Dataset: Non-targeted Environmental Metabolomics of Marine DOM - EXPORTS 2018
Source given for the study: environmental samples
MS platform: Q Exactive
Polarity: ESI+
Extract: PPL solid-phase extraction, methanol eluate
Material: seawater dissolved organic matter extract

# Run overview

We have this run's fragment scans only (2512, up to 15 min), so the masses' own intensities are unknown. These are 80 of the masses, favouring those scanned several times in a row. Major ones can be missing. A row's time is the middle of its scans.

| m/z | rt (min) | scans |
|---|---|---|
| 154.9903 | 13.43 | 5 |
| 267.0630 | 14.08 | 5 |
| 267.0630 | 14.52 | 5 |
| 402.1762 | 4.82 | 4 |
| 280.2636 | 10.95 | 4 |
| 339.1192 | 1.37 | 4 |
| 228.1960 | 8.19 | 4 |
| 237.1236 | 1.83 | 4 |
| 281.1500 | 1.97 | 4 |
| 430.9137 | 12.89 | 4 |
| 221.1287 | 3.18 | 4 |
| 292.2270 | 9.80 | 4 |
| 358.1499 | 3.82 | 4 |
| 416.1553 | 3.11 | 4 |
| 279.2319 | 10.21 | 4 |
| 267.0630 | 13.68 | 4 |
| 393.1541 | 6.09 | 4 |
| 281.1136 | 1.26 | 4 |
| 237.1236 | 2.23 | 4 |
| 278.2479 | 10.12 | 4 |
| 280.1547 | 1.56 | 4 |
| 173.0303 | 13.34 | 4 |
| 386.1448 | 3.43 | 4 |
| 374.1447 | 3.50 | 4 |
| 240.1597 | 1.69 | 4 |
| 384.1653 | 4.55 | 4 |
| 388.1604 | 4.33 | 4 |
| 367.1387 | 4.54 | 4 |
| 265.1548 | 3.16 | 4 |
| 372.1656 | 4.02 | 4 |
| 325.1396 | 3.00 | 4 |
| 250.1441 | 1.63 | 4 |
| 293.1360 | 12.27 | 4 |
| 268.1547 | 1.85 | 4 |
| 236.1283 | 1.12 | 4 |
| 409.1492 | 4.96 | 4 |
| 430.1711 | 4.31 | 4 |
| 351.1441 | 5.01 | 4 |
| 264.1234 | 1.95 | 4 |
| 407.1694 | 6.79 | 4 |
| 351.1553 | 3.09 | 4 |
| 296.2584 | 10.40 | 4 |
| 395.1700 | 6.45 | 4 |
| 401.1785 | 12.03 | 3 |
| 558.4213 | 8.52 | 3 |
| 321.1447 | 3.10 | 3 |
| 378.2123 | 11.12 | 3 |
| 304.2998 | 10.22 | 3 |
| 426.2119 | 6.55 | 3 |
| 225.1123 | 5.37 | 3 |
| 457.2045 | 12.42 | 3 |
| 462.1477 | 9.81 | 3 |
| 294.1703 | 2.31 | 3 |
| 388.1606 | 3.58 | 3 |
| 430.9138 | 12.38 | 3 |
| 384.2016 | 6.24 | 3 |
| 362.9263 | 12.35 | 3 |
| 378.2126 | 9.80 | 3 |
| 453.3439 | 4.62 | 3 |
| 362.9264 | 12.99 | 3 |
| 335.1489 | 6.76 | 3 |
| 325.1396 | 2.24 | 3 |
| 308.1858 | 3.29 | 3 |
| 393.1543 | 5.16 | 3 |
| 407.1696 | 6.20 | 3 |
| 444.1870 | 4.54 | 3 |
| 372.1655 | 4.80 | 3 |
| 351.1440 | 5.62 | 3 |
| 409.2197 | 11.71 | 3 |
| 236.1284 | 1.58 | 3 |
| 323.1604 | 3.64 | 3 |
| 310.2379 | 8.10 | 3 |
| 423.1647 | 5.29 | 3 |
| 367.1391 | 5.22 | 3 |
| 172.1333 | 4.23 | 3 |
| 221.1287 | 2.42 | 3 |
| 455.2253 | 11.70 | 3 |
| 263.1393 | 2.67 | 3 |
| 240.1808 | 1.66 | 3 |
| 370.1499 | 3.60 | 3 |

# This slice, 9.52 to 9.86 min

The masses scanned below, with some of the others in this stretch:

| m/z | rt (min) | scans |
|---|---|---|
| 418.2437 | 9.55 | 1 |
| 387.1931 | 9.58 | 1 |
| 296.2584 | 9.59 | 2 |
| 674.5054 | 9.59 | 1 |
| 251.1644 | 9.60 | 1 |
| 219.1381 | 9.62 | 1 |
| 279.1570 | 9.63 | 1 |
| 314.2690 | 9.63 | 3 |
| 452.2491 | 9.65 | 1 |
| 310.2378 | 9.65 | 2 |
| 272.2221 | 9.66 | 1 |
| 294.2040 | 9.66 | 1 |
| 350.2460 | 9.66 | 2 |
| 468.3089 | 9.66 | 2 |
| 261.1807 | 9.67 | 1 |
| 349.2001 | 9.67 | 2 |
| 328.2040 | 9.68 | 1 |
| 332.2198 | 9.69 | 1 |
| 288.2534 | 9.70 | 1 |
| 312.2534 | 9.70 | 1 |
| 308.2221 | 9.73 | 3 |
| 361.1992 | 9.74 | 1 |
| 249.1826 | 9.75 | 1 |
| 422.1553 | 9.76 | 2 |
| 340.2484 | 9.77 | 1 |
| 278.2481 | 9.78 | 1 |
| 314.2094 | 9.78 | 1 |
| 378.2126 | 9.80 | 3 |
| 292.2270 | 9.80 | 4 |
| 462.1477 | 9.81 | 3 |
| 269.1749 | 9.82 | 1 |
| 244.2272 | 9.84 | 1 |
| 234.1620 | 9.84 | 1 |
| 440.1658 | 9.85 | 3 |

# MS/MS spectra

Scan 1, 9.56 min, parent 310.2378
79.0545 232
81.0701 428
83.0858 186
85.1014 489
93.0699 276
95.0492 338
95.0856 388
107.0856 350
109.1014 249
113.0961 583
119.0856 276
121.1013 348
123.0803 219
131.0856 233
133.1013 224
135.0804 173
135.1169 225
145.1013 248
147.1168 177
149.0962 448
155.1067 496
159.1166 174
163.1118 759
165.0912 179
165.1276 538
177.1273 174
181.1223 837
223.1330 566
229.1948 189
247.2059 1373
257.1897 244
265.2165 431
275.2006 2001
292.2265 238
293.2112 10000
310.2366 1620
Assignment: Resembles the [M+NH4]+ spectrum of 5-(1,2,4a,5-tetramethyl-7-oxo-3,4,8,8a-tetrahydro-2H-naphthalen-1-yl)-3-methylpentanoic acid (CC1=CC(=O)CC2C1(C)CCC(C)C2(C)CCC(C)CC(=O)O, m/z 338.2690); the precursor differs by -C2H4. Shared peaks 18, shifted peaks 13. So [M+NH4]+ of C18H28O3. The formula is firmer than the structure.

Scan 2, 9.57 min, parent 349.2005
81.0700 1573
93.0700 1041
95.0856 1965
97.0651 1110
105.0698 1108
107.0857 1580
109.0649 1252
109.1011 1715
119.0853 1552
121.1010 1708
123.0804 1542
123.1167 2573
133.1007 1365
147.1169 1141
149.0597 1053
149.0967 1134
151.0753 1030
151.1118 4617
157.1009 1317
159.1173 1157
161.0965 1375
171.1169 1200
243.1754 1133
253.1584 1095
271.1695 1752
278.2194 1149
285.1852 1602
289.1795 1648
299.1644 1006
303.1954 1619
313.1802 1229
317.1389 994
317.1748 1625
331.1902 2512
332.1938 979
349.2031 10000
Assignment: Composition C20H29O5+; not identified further.

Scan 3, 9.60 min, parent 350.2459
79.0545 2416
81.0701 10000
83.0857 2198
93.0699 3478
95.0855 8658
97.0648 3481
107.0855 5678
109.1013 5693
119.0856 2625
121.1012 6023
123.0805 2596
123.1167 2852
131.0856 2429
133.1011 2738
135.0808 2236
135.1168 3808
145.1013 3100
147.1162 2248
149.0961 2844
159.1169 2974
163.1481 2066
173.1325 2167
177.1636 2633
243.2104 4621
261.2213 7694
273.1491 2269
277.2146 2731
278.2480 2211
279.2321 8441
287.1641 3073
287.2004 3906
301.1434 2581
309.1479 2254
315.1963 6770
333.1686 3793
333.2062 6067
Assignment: Low-mass fragments fit 121.1012 C9H13+, 109.1013 C8H13+, 107.0855 C8H11+, 95.0855 C7H11+, 81.0701 C6H9+. No formula scored well. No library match.

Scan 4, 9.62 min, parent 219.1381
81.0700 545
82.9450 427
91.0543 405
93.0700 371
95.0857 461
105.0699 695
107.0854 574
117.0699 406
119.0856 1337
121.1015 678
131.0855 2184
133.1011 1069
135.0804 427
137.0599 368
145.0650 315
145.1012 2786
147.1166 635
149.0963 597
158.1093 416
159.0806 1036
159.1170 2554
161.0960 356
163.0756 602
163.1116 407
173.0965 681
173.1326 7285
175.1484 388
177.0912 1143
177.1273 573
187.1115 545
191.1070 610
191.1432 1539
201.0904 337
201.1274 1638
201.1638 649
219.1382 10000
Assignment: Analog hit: parthenolide | C=C1C(=O)OC2C1CCC(C)=CCCC1(C)OC21 | [M+H-H2O]+ | delta -12.0000 | -C. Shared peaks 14, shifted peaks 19. Ion formula C14H19O2+. The formula is firmer than the structure.

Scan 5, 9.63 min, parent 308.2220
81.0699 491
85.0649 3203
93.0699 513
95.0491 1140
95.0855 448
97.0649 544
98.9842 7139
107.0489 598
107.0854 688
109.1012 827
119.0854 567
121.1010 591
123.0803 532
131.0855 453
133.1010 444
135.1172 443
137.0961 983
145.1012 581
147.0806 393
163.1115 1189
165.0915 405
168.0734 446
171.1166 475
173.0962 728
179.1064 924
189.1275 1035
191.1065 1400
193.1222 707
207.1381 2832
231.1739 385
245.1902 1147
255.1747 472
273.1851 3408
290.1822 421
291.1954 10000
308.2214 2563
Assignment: Composition C18H30NO3+; not identified further.

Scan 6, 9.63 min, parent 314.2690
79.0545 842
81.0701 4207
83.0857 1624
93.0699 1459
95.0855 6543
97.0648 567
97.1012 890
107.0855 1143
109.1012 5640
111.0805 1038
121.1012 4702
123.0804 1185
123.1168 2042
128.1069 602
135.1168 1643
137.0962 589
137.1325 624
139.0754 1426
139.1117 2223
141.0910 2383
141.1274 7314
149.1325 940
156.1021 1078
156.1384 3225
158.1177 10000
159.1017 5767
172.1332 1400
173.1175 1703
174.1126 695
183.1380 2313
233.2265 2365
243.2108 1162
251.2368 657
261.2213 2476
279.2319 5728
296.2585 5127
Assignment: Composition C18H36NO3+; not identified further.

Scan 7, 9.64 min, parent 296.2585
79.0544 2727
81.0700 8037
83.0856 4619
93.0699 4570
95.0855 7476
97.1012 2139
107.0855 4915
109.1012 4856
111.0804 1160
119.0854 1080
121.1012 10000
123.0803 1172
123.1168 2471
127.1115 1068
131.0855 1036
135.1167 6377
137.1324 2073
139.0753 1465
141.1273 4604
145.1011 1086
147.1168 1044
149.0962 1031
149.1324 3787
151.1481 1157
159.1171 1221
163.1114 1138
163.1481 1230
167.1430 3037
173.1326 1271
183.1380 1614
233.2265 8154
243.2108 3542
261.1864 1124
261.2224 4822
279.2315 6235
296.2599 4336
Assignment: Composition C18H34NO2+; not identified further.

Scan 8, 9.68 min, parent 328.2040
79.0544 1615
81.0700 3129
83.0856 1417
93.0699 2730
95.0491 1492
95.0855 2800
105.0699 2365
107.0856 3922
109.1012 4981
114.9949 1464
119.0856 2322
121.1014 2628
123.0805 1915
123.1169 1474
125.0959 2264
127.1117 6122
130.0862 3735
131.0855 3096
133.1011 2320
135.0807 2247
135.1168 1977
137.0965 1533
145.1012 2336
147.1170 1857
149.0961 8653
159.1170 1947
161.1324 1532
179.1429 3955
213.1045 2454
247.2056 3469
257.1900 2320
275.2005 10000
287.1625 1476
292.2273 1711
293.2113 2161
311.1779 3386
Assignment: Neutral losses: NH3 to 311.1779, HCl to 292.2273. Low-mass fragments fit 149.0961 C10H13O+, 130.0862 C6H12NO2+, 127.1117 C8H15O+, 109.1012 C8H13+, 107.0856 C8H11+. Ranked ion formulas (unconfirmed): C18H31ClNO2+, score 0.16. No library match.

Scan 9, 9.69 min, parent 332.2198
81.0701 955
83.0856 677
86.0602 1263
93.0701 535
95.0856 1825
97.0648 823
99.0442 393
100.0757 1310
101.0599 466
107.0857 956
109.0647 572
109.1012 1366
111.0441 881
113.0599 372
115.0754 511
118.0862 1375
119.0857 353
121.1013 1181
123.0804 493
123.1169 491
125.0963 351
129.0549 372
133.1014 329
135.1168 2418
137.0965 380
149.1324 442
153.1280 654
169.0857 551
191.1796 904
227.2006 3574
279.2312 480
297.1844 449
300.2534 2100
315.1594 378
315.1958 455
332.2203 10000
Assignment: Ion formula probably C18H31NNaO3+. Another ion of the same compound would help confirm this.

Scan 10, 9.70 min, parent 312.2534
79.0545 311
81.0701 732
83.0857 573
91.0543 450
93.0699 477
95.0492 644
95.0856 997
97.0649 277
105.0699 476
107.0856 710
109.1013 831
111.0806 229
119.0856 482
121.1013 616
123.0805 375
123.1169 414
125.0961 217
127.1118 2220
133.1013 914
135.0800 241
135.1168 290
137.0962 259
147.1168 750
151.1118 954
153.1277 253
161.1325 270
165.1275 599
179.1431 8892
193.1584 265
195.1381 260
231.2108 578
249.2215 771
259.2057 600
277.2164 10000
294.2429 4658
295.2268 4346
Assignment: Composition C18H34NO3+; not identified further.

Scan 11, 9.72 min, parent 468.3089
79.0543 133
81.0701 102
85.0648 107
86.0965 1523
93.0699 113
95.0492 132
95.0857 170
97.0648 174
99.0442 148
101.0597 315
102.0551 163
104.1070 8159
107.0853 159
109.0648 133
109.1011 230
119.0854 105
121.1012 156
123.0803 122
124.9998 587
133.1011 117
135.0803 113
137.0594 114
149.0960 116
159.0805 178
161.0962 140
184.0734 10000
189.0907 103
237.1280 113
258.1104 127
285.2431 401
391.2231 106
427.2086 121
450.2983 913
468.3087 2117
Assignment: Lipid: LPC 14:0 (C22H46NO7P, [M+H]+). Branching and the place of the chain on the backbone are not determined.

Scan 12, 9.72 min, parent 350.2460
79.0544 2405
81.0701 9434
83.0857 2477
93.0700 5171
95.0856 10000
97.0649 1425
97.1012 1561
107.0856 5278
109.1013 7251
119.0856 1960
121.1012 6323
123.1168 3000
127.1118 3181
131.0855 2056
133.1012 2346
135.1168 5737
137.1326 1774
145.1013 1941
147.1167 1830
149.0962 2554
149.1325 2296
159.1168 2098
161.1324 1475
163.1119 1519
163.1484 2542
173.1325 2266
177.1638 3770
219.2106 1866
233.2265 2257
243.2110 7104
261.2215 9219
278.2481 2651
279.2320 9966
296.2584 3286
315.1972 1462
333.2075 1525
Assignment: Low-mass fragments fit 135.1168 C10H15+, 121.1012 C9H13+, 109.1013 C8H13+, 95.0856 C7H11+, 81.0701 C6H9+. No formula scored well. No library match.

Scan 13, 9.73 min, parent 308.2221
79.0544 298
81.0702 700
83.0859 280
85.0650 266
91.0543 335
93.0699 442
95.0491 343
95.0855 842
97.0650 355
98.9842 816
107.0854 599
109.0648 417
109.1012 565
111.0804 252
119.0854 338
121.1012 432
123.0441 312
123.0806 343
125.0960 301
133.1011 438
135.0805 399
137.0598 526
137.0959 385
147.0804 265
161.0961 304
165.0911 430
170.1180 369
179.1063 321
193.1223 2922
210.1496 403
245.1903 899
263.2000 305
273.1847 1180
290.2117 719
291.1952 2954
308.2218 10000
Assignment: Composition C18H30NO3+; not identified further.

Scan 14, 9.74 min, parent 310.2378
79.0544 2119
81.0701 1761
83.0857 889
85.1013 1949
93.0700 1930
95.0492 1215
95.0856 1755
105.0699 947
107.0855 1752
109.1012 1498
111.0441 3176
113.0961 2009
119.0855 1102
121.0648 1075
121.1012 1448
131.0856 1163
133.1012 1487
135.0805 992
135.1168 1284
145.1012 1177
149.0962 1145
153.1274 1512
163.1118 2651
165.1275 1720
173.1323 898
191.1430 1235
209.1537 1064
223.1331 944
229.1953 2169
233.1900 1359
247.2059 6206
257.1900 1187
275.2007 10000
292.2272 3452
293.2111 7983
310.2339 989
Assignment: Composition C18H32NO3+; not identified further.

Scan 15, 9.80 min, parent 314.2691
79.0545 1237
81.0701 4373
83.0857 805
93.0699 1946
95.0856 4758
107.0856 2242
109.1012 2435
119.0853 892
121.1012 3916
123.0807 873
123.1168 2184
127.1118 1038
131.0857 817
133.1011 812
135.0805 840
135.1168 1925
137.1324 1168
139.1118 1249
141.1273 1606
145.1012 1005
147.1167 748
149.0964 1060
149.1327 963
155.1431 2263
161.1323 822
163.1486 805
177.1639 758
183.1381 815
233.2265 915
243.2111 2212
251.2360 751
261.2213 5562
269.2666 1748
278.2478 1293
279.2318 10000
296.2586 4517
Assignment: Composition C18H36NO3+; not identified further.

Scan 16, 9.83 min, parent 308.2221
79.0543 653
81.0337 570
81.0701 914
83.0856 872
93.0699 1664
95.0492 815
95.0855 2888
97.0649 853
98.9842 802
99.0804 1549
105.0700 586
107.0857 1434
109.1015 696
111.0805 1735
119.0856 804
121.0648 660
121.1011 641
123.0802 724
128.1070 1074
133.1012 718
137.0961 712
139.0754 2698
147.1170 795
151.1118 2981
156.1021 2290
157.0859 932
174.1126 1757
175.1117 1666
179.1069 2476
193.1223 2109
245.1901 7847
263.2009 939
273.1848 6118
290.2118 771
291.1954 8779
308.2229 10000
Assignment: Composition C18H30NO3+; not identified further.

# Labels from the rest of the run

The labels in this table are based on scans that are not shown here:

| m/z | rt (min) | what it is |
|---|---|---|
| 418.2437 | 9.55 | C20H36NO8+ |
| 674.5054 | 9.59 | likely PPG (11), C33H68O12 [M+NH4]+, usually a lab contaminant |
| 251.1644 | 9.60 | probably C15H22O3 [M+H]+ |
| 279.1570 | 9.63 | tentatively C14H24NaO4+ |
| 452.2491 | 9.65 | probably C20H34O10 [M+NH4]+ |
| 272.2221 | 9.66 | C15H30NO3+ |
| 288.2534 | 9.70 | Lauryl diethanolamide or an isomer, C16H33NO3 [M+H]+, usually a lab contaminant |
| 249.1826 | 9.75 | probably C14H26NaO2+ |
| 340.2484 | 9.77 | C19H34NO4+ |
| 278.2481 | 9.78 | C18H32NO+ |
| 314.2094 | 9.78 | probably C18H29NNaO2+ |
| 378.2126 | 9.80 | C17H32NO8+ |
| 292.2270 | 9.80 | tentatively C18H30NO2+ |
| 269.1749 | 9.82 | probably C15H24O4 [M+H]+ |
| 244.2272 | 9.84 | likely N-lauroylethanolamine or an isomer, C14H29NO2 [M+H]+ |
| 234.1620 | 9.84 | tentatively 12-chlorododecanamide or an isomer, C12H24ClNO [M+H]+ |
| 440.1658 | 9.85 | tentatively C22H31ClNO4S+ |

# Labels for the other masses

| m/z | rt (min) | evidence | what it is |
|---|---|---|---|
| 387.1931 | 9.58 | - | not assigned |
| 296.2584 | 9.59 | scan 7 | C18H34NO2+ |
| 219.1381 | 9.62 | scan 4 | C14H19O2+ |
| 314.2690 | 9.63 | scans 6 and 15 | C18H36NO3+ |
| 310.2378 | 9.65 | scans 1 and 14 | probably C18H28O3 [M+NH4]+ |
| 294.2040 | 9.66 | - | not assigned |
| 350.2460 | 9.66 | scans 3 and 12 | not assigned |
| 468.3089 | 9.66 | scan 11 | LPC 14:0, C22H46NO7P [M+H]+ |
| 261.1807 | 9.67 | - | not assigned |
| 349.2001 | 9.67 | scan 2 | C20H29O5+ |
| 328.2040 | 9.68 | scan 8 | not assigned |
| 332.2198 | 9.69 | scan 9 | tentatively C18H31NNaO3+ |
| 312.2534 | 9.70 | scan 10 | C18H34NO3+ |
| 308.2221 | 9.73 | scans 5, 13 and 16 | C18H30NO3+ |
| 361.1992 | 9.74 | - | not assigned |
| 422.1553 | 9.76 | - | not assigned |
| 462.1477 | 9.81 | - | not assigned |